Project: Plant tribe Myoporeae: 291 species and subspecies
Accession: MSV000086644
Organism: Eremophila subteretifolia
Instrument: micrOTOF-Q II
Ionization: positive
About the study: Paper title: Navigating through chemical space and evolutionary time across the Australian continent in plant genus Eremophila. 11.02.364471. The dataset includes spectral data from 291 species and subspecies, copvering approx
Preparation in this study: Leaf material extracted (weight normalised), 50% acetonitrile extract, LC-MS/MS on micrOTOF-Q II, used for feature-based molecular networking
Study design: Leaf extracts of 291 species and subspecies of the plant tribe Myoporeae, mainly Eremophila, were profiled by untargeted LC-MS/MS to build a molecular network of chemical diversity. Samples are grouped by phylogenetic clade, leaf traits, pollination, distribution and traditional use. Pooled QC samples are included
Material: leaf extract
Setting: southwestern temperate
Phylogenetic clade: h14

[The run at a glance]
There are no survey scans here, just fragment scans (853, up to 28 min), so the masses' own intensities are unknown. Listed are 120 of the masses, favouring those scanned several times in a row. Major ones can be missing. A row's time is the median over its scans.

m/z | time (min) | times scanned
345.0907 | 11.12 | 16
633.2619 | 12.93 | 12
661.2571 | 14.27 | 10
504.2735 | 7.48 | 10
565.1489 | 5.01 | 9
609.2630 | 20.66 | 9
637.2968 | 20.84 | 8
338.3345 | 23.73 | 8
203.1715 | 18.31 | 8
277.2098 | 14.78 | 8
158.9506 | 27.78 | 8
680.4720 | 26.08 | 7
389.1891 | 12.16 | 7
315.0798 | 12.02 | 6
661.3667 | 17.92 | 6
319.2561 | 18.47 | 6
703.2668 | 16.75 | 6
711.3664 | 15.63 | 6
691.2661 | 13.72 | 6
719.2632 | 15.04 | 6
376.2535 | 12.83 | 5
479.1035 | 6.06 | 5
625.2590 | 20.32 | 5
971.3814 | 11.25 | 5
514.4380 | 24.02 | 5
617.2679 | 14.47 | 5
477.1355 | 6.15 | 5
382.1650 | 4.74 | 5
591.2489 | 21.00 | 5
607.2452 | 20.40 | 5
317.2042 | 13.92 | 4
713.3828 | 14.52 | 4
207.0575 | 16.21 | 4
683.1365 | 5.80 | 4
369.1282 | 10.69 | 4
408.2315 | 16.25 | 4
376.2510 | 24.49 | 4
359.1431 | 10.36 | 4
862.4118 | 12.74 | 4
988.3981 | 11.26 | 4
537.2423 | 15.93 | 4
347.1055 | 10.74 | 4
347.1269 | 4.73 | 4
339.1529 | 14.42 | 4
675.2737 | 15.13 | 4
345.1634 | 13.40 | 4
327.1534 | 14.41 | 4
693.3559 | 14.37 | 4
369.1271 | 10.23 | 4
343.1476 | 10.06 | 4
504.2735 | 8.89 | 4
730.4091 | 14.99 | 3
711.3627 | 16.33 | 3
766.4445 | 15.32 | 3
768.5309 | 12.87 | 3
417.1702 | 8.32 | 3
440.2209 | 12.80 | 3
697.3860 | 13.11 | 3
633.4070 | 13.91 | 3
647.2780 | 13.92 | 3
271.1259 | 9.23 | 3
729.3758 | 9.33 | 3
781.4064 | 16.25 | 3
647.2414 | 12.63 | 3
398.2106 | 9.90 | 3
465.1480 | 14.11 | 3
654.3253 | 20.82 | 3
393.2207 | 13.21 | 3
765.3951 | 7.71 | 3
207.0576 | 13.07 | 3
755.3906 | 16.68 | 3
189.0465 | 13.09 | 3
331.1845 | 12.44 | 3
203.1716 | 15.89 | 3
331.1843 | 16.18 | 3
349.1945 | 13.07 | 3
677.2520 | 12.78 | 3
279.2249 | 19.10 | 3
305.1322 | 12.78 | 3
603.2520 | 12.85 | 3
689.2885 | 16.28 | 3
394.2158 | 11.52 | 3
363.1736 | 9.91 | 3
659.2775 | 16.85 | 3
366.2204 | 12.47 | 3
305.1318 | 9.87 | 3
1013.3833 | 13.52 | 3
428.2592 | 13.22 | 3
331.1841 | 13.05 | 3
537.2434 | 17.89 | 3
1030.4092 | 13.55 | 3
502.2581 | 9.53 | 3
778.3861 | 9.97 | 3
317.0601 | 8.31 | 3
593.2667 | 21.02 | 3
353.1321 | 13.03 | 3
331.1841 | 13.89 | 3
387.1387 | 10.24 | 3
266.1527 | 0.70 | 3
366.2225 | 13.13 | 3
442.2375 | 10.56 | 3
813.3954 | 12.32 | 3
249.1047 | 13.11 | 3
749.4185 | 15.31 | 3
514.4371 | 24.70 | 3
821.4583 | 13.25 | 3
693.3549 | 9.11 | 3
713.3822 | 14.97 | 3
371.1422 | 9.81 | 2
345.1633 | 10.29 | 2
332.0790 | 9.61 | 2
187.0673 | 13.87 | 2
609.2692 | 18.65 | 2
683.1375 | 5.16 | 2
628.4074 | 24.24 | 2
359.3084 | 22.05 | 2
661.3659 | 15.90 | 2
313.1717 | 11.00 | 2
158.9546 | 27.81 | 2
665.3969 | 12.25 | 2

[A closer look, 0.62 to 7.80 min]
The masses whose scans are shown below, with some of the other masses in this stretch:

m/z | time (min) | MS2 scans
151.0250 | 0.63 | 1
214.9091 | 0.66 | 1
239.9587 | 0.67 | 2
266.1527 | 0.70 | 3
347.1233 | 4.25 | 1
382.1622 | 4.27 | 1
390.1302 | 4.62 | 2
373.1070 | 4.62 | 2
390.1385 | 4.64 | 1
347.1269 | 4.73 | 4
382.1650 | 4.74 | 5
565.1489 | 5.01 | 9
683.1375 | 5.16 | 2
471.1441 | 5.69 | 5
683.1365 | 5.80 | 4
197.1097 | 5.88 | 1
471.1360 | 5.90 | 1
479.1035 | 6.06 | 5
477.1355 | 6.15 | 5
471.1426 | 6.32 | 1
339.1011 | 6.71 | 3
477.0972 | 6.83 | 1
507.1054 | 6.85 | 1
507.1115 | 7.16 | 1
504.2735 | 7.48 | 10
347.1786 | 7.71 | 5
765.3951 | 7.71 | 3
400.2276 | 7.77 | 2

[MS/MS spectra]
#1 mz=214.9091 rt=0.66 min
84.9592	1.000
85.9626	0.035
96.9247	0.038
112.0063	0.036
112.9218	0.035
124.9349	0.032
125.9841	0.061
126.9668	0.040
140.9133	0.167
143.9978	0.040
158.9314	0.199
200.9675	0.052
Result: Reads as inorganic or metal-containing ion.

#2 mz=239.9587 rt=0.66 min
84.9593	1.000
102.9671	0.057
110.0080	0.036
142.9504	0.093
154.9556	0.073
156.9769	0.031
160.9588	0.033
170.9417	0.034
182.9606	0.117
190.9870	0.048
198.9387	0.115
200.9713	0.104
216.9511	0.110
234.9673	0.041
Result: Reads as inorganic or metal-containing ion.

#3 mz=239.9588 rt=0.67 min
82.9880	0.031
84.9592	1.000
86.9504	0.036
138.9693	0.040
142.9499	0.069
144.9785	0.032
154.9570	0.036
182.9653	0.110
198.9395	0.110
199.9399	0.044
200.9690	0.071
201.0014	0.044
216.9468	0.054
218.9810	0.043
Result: Reads as inorganic or metal-containing ion.

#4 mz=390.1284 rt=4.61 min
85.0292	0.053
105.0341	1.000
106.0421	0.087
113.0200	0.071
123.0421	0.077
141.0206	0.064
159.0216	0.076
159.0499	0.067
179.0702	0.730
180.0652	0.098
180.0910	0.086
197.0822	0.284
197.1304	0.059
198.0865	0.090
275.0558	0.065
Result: Reads as metal adduct ion.

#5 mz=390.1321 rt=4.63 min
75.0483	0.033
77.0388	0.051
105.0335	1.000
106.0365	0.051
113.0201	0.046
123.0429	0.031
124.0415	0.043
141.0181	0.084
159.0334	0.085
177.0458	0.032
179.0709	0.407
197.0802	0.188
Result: Reads as metal adduct ion.

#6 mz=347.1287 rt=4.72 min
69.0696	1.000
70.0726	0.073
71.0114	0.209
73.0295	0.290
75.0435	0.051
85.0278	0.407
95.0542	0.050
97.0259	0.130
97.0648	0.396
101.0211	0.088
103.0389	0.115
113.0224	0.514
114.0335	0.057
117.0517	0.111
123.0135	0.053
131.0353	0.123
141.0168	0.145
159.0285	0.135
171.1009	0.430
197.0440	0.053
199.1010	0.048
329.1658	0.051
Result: Ion formula probably C15H23O9+. A better scan would help confirm this.
Peaks:
m/z 69.0696 C5H9+
m/z 71.0114 C3H3O2+
m/z 73.0295 C3H5O2+
m/z 75.0435 C3H7O2+
m/z 85.0278 C4H5O2+
m/z 97.0648 C6H9O+
m/z 103.0389 C4H7O3+
m/z 113.0224 C5H5O3+
m/z 131.0353 C5H7O4+
m/z 141.0168 C6H5O4+
m/z 159.0285 C6H7O5+
m/z 171.1009 C9H15O3+
m/z 197.0440 C9H9O5+

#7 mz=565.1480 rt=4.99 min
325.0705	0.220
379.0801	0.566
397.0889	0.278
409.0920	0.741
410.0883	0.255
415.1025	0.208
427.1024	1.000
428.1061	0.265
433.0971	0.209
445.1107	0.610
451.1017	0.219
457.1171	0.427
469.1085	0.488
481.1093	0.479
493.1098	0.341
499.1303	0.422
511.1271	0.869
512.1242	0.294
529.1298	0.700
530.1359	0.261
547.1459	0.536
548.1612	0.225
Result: Likely formula C26H28O14 ([M+H]+, ion C26H29O14+). A better scan would help confirm this.
Peaks:
m/z 325.0705 C18H13O6+
m/z 397.0889 C21H17O8+
m/z 415.1025 C21H19O9+
m/z 427.1024 C22H19O9+
m/z 433.0971 C17H21O13+
m/z 445.1107 C22H21O10+
m/z 451.1017 C24H19O9+
m/z 457.1171 C23H21O10+
m/z 469.1085 C24H21O10+
m/z 481.1093 C25H21O10+
m/z 493.1098 C26H21O10+
m/z 511.1271 C26H23O11+ (loss of 3 H2O)
m/z 529.1298 C26H25O12+ (loss of 2 H2O)
m/z 547.1459 C26H27O13+ (loss of H2O)

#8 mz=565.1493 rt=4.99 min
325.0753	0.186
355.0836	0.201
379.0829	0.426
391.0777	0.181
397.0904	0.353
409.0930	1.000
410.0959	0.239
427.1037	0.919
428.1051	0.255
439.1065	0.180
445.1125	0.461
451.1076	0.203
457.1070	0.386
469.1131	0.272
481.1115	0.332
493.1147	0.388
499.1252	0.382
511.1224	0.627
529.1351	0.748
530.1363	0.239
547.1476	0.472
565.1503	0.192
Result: Likely formula C26H28O14 ([M+H]+, ion C26H29O14+). A better scan would help confirm this.
Peaks:
m/z 325.0753 C11H17O11+
m/z 379.0829 C14H19O12+
m/z 397.0904 C21H17O8+
m/z 409.0930 C15H21O13+
m/z 445.1125 C22H21O10+
m/z 451.1076 C17H23O14+
m/z 457.1070 C23H21O10+
m/z 469.1131 C24H21O10+
m/z 481.1115 C25H21O10+
m/z 493.1147 C26H21O10+
m/z 499.1252 C25H23O11+
m/z 511.1224 C26H23O11+ (loss of 3 H2O)
m/z 529.1351 C26H25O12+ (loss of 2 H2O)
m/z 547.1476 C26H27O13+ (loss of H2O)
m/z 565.1503 C26H29O14+ precursor

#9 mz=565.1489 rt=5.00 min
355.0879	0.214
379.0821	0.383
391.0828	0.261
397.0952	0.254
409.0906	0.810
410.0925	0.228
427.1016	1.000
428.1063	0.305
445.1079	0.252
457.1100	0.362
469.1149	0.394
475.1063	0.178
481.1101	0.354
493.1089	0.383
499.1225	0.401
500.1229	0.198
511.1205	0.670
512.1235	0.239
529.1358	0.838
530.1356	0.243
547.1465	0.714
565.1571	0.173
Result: Likely formula C26H28O14 ([M+H]+, ion C26H29O14+). A better scan would help confirm this.
Peaks:
m/z 355.0879 C12H19O12+
m/z 391.0828 C15H19O12+
m/z 427.1016 C22H19O9+
m/z 445.1079 C22H21O10+
m/z 457.1100 C23H21O10+
m/z 469.1149 C24H21O10+
m/z 481.1101 C25H21O10+
m/z 493.1089 C26H21O10+
m/z 499.1225 C25H23O11+
m/z 511.1205 C26H23O11+ (loss of 3 H2O)
m/z 529.1358 C26H25O12+ (loss of 2 H2O)
m/z 547.1465 C26H27O13+ (loss of H2O)
m/z 565.1571 C26H29O14+ precursor

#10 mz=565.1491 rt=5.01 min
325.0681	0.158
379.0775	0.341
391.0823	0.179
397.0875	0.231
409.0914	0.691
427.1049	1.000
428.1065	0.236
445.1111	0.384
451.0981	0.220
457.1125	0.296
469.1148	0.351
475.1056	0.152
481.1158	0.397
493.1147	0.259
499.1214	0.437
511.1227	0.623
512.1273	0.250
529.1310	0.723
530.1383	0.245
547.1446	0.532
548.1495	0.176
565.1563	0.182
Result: Likely formula C26H28O14 ([M+H]+, ion C26H29O14+). A better scan would help confirm this.
Peaks:
m/z 325.0681 C18H13O6+
m/z 391.0823 C15H19O12+
m/z 397.0875 C21H17O8+
m/z 445.1111 C22H21O10+
m/z 451.0981 C24H19O9+
m/z 457.1125 C23H21O10+
m/z 469.1148 C24H21O10+
m/z 481.1158 C25H21O10+
m/z 493.1147 C26H21O10+
m/z 499.1214 C25H23O11+
m/z 511.1227 C26H23O11+ (loss of 3 H2O)
m/z 529.1310 C26H25O12+ (loss of 2 H2O)
m/z 547.1446 C26H27O13+ (loss of H2O)
m/z 565.1563 C26H29O14+ precursor

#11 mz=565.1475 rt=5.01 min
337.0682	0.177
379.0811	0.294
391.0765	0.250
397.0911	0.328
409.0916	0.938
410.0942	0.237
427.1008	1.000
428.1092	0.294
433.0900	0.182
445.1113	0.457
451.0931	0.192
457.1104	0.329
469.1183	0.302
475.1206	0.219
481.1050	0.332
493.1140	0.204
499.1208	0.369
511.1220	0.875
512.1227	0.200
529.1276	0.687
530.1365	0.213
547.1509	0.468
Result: Likely formula C26H28O14 ([M+H]+, ion C26H29O14+). A better scan would help confirm this.
Peaks:
m/z 337.0682 C19H13O6+
m/z 397.0911 C21H17O8+
m/z 427.1008 C22H19O9+
m/z 433.0900 C24H17O8+
m/z 445.1113 C22H21O10+
m/z 457.1104 C23H21O10+
m/z 475.1206 C23H23O11+ (loss of C3H6O3)
m/z 493.1140 C26H21O10+
m/z 499.1208 C25H23O11+
m/z 511.1220 C26H23O11+ (loss of 3 H2O)
m/z 529.1276 C26H25O12+ (loss of 2 H2O)

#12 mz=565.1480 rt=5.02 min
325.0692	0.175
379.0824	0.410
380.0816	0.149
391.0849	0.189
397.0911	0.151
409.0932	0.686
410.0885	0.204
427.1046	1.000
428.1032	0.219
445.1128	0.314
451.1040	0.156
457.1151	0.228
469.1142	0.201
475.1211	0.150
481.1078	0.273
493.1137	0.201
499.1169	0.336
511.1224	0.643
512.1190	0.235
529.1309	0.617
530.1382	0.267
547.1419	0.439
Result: Likely formula C26H28O14 ([M+H]+, ion C26H29O14+). A better scan would help confirm this.
Peaks:
m/z 325.0692 C18H13O6+
m/z 379.0824 C14H19O12+
m/z 391.0849 C15H19O12+
m/z 397.0911 C21H17O8+
m/z 409.0932 C15H21O13+
m/z 445.1128 C22H21O10+
m/z 457.1151 C23H21O10+
m/z 469.1142 C24H21O10+
m/z 475.1211 C23H23O11+ (loss of C3H6O3)
m/z 481.1078 C25H21O10+
m/z 493.1137 C26H21O10+
m/z 511.1224 C26H23O11+ (loss of 3 H2O)
m/z 529.1309 C26H25O12+ (loss of 2 H2O)
m/z 547.1419 C26H27O13+ (loss of H2O)

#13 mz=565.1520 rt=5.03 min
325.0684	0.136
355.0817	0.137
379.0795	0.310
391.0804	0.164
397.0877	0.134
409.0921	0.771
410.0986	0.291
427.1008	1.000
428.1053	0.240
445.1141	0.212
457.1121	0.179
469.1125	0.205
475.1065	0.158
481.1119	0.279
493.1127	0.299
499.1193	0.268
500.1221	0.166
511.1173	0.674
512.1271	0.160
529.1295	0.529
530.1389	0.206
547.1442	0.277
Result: Likely formula C26H28O14 ([M+H]+, ion C26H29O14+). A better scan would help confirm this.
Peaks:
m/z 325.0684 C18H13O6+
m/z 355.0817 C19H15O7+
m/z 397.0877 C21H17O8+
m/z 427.1008 C22H19O9+
m/z 445.1141 C22H21O10+
m/z 457.1121 C23H21O10+
m/z 469.1125 C24H21O10+
m/z 481.1119 C25H21O10+
m/z 493.1127 C26H21O10+
m/z 499.1193 C25H23O11+
m/z 511.1173 C26H23O11+ (loss of 3 H2O)
m/z 529.1295 C26H25O12+ (loss of 2 H2O)
m/z 547.1442 C26H27O13+ (loss of H2O)

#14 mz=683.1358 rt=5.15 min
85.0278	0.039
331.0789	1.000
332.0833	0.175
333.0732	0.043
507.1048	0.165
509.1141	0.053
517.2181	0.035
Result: Ion formula probably C29H31O19+. A better scan would help confirm this.
Peaks:
m/z 509.1141 C19H25O16+

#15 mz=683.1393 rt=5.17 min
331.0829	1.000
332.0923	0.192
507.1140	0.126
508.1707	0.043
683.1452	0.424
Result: Ion formula probably C29H31O19+. A better scan would help confirm this.
Peaks:
m/z 507.1140 C23H23O13+
m/z 683.1452 C29H31O19+ precursor

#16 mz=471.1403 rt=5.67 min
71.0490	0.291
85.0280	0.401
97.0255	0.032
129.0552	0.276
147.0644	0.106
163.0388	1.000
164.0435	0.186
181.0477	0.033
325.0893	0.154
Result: Reads as metal adduct ion.

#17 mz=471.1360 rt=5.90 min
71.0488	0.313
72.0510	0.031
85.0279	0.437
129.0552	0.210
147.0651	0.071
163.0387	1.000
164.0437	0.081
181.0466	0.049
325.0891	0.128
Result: Reads as metal adduct ion.

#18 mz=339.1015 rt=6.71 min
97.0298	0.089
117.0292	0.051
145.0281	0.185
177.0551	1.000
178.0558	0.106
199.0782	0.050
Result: Ion formula probably C16H19O8+. Likely class: Cinnamic acids and derivatives.
Peaks:
m/z 97.0298 C5H5O2+
m/z 145.0281 C9H5O2+
m/z 177.0551 C10H9O3+

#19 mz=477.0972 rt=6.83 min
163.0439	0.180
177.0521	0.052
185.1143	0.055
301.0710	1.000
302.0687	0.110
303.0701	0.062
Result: Likely formula C22H20O12 ([M+H]+, ion C22H21O12+). A better scan would help confirm this.
Peaks:
m/z 301.0710 C16H13O6+
m/z 303.0701 C12H15O9+

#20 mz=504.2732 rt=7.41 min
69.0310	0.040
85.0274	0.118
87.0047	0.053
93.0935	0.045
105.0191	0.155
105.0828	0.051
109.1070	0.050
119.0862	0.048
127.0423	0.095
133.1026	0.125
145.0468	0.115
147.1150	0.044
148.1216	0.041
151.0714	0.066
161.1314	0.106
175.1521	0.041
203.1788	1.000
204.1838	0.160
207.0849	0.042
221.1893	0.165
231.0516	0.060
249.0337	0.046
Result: Likely formula C24H38O10 ([M+NH4]+, ion C24H42NO10+). A better scan would help confirm this.
Peaks:
m/z 85.0274 C4H5O2+
m/z 105.0191 C3H5O4+
m/z 119.0862 C9H11+
m/z 133.1026 C10H13+
m/z 147.1150 C11H15+
m/z 161.1314 C12H17+
m/z 203.1788 C15H23+
m/z 207.0849 C8H15O6+
m/z 221.1893 C15H25O+
m/z 231.0516 C9H11O7+

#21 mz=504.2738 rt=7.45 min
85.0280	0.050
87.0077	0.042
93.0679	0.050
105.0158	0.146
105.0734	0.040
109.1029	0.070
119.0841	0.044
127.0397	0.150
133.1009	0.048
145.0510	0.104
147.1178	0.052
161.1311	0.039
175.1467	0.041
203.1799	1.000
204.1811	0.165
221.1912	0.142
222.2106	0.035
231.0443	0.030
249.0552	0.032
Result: Likely formula C24H38O10 ([M+NH4]+, ion C24H42NO10+). A better scan would help confirm this.
Peaks:
m/z 85.0280 C4H5O2+
m/z 87.0077 C3H3O3+
m/z 93.0679 C7H9+
m/z 109.1029 C8H13+
m/z 119.0841 C9H11+
m/z 127.0397 C6H7O3+
m/z 133.1009 C10H13+
m/z 145.0510 C6H9O4+
m/z 147.1178 C11H15+
m/z 175.1467 C13H19+
m/z 203.1799 C15H23+
m/z 221.1912 C15H25O+

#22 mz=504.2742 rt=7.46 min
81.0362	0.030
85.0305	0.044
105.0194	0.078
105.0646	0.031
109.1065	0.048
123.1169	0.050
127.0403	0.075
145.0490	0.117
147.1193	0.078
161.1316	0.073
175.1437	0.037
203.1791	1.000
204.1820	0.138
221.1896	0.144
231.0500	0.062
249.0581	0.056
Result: Likely formula C24H38O10 ([M+NH4]+, ion C24H42NO10+). Likely class: Prenol lipids. A better scan would help confirm this.
Peaks:
m/z 105.0194 C3H5O4+
m/z 123.1169 C9H15+
m/z 127.0403 C6H7O3+
m/z 145.0490 C6H9O4+
m/z 161.1316 C12H17+
m/z 203.1791 C15H23+
m/z 221.1896 C15H25O+
m/z 231.0500 C9H11O7+
m/z 249.0581 C9H13O8+

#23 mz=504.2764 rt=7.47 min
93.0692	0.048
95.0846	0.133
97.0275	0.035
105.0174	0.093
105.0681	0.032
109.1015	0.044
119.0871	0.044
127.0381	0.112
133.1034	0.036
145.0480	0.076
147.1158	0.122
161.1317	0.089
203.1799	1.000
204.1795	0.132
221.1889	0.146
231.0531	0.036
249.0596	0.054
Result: Likely formula C24H38O10 ([M+NH4]+, ion C24H42NO10+). A better scan would help confirm this.
Peaks:
m/z 93.0692 C7H9+
m/z 95.0846 C7H11+
m/z 105.0174 C3H5O4+
m/z 109.1015 C8H13+
m/z 119.0871 C9H11+
m/z 127.0381 C6H7O3+
m/z 145.0480 C6H9O4+
m/z 147.1158 C11H15+
m/z 161.1317 C12H17+
m/z 203.1799 C15H23+
m/z 221.1889 C15H25O+
m/z 249.0596 C9H13O8+

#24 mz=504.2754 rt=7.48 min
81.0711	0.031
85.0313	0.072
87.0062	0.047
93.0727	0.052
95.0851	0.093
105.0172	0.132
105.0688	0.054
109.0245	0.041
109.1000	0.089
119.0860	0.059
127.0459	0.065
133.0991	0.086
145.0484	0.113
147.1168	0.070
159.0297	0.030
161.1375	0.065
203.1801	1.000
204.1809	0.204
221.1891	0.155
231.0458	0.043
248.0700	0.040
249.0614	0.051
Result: Likely formula C24H38O10 ([M+NH4]+, ion C24H42NO10+). Likely class: Prenol lipids. A better scan would help confirm this.
Peaks:
m/z 87.0062 C3H3O3+
m/z 95.0851 C7H11+
m/z 105.0172 C3H5O4+
m/z 105.0688 C8H9+
m/z 109.1000 C8H13+
m/z 119.0860 C9H11+
m/z 145.0484 C6H9O4+
m/z 147.1168 C11H15+
m/z 203.1801 C15H23+
m/z 221.1891 C15H25O+
m/z 248.0700 C16H10NO2+
m/z 249.0614 C9H13O8+

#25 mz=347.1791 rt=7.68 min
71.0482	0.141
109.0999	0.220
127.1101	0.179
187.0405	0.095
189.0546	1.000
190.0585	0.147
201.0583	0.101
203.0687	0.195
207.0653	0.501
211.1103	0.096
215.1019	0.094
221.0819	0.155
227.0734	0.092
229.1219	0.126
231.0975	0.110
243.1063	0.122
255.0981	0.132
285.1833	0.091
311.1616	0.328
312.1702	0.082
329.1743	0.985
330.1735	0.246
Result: Likely formula C20H26O5 ([M+H]+, ion C20H27O5+).
Peaks:
m/z 71.0482 C4H7O+
m/z 109.0999 C8H13+
m/z 127.1101 C8H15O+
m/z 187.0405 C11H7O3+
m/z 189.0546 C11H9O3+
m/z 203.0687 C12H11O3+
m/z 207.0653 C11H11O4+
m/z 211.1103 C15H15O+
m/z 221.0819 C12H13O4+
m/z 229.1219 C15H17O2+
m/z 285.1833 C19H25O2+ (loss of CH2O3)
m/z 311.1616 C20H23O3+ (loss of 2 H2O)
m/z 329.1743 C20H25O4+ (loss of H2O)

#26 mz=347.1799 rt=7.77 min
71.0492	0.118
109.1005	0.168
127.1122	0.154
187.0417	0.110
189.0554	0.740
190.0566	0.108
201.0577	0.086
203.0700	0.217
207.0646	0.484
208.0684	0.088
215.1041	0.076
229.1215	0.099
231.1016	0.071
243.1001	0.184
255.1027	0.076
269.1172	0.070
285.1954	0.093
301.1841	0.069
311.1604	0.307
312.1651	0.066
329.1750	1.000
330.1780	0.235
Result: Likely formula C20H26O5 ([M+H]+, ion C20H27O5+).
Peaks:
m/z 71.0492 C4H7O+
m/z 109.1005 C8H13+
m/z 127.1122 C8H15O+
m/z 189.0554 C11H9O3+
m/z 203.0700 C12H11O3+
m/z 207.0646 C11H11O4+
m/z 215.1041 C14H15O2+
m/z 229.1215 C15H17O2+
m/z 231.1016 C14H15O3+
m/z 243.1001 C15H15O3+
m/z 269.1172 C17H17O3+
m/z 311.1604 C20H23O3+ (loss of 2 H2O)
m/z 329.1750 C20H25O4+ (loss of H2O)

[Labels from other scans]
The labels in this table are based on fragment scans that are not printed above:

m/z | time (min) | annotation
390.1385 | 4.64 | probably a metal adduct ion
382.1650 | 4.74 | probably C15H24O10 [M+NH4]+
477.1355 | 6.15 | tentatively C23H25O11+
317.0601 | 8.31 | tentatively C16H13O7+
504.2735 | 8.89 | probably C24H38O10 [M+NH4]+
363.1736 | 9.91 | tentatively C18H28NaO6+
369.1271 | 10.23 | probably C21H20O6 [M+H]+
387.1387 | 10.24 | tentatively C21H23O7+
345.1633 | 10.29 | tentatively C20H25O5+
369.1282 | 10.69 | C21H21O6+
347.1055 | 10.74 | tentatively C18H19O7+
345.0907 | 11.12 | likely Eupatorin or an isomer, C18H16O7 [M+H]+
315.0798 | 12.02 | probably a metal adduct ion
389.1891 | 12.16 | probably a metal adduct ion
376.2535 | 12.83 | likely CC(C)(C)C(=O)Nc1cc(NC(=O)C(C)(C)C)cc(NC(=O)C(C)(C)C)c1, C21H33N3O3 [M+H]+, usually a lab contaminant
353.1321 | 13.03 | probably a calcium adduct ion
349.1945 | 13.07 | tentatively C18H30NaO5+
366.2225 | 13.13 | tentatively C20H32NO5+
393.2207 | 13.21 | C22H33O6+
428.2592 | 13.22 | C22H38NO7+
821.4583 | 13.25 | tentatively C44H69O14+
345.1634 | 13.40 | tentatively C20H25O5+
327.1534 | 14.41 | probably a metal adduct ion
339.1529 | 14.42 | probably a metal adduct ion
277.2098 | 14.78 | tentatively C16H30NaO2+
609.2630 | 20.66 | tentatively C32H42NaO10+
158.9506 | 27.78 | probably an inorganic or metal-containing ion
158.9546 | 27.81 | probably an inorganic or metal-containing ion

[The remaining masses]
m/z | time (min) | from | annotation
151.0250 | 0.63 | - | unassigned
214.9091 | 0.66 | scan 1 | probably an inorganic or metal-containing ion
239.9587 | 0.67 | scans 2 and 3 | probably an inorganic or metal-containing ion
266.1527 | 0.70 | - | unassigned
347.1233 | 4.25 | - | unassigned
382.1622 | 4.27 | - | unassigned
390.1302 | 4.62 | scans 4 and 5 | probably a metal adduct ion
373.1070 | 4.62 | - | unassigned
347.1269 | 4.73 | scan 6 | tentatively C15H23O9+
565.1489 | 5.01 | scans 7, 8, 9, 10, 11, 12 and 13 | probably C26H28O14 [M+H]+
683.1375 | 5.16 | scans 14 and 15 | tentatively C29H31O19+
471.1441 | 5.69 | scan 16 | probably a metal adduct ion
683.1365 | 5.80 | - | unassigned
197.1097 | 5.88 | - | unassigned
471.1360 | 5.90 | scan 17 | probably a metal adduct ion
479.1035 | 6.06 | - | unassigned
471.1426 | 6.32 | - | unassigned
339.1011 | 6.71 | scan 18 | tentatively C16H19O8+
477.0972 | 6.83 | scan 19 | probably C22H20O12 [M+H]+
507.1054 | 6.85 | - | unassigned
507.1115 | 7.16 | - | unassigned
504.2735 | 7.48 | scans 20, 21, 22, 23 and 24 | probably C24H38O10 [M+NH4]+
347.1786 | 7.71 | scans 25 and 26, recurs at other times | probably C20H26O5 [M+H]+ (perhaps background, or a peak's tail)
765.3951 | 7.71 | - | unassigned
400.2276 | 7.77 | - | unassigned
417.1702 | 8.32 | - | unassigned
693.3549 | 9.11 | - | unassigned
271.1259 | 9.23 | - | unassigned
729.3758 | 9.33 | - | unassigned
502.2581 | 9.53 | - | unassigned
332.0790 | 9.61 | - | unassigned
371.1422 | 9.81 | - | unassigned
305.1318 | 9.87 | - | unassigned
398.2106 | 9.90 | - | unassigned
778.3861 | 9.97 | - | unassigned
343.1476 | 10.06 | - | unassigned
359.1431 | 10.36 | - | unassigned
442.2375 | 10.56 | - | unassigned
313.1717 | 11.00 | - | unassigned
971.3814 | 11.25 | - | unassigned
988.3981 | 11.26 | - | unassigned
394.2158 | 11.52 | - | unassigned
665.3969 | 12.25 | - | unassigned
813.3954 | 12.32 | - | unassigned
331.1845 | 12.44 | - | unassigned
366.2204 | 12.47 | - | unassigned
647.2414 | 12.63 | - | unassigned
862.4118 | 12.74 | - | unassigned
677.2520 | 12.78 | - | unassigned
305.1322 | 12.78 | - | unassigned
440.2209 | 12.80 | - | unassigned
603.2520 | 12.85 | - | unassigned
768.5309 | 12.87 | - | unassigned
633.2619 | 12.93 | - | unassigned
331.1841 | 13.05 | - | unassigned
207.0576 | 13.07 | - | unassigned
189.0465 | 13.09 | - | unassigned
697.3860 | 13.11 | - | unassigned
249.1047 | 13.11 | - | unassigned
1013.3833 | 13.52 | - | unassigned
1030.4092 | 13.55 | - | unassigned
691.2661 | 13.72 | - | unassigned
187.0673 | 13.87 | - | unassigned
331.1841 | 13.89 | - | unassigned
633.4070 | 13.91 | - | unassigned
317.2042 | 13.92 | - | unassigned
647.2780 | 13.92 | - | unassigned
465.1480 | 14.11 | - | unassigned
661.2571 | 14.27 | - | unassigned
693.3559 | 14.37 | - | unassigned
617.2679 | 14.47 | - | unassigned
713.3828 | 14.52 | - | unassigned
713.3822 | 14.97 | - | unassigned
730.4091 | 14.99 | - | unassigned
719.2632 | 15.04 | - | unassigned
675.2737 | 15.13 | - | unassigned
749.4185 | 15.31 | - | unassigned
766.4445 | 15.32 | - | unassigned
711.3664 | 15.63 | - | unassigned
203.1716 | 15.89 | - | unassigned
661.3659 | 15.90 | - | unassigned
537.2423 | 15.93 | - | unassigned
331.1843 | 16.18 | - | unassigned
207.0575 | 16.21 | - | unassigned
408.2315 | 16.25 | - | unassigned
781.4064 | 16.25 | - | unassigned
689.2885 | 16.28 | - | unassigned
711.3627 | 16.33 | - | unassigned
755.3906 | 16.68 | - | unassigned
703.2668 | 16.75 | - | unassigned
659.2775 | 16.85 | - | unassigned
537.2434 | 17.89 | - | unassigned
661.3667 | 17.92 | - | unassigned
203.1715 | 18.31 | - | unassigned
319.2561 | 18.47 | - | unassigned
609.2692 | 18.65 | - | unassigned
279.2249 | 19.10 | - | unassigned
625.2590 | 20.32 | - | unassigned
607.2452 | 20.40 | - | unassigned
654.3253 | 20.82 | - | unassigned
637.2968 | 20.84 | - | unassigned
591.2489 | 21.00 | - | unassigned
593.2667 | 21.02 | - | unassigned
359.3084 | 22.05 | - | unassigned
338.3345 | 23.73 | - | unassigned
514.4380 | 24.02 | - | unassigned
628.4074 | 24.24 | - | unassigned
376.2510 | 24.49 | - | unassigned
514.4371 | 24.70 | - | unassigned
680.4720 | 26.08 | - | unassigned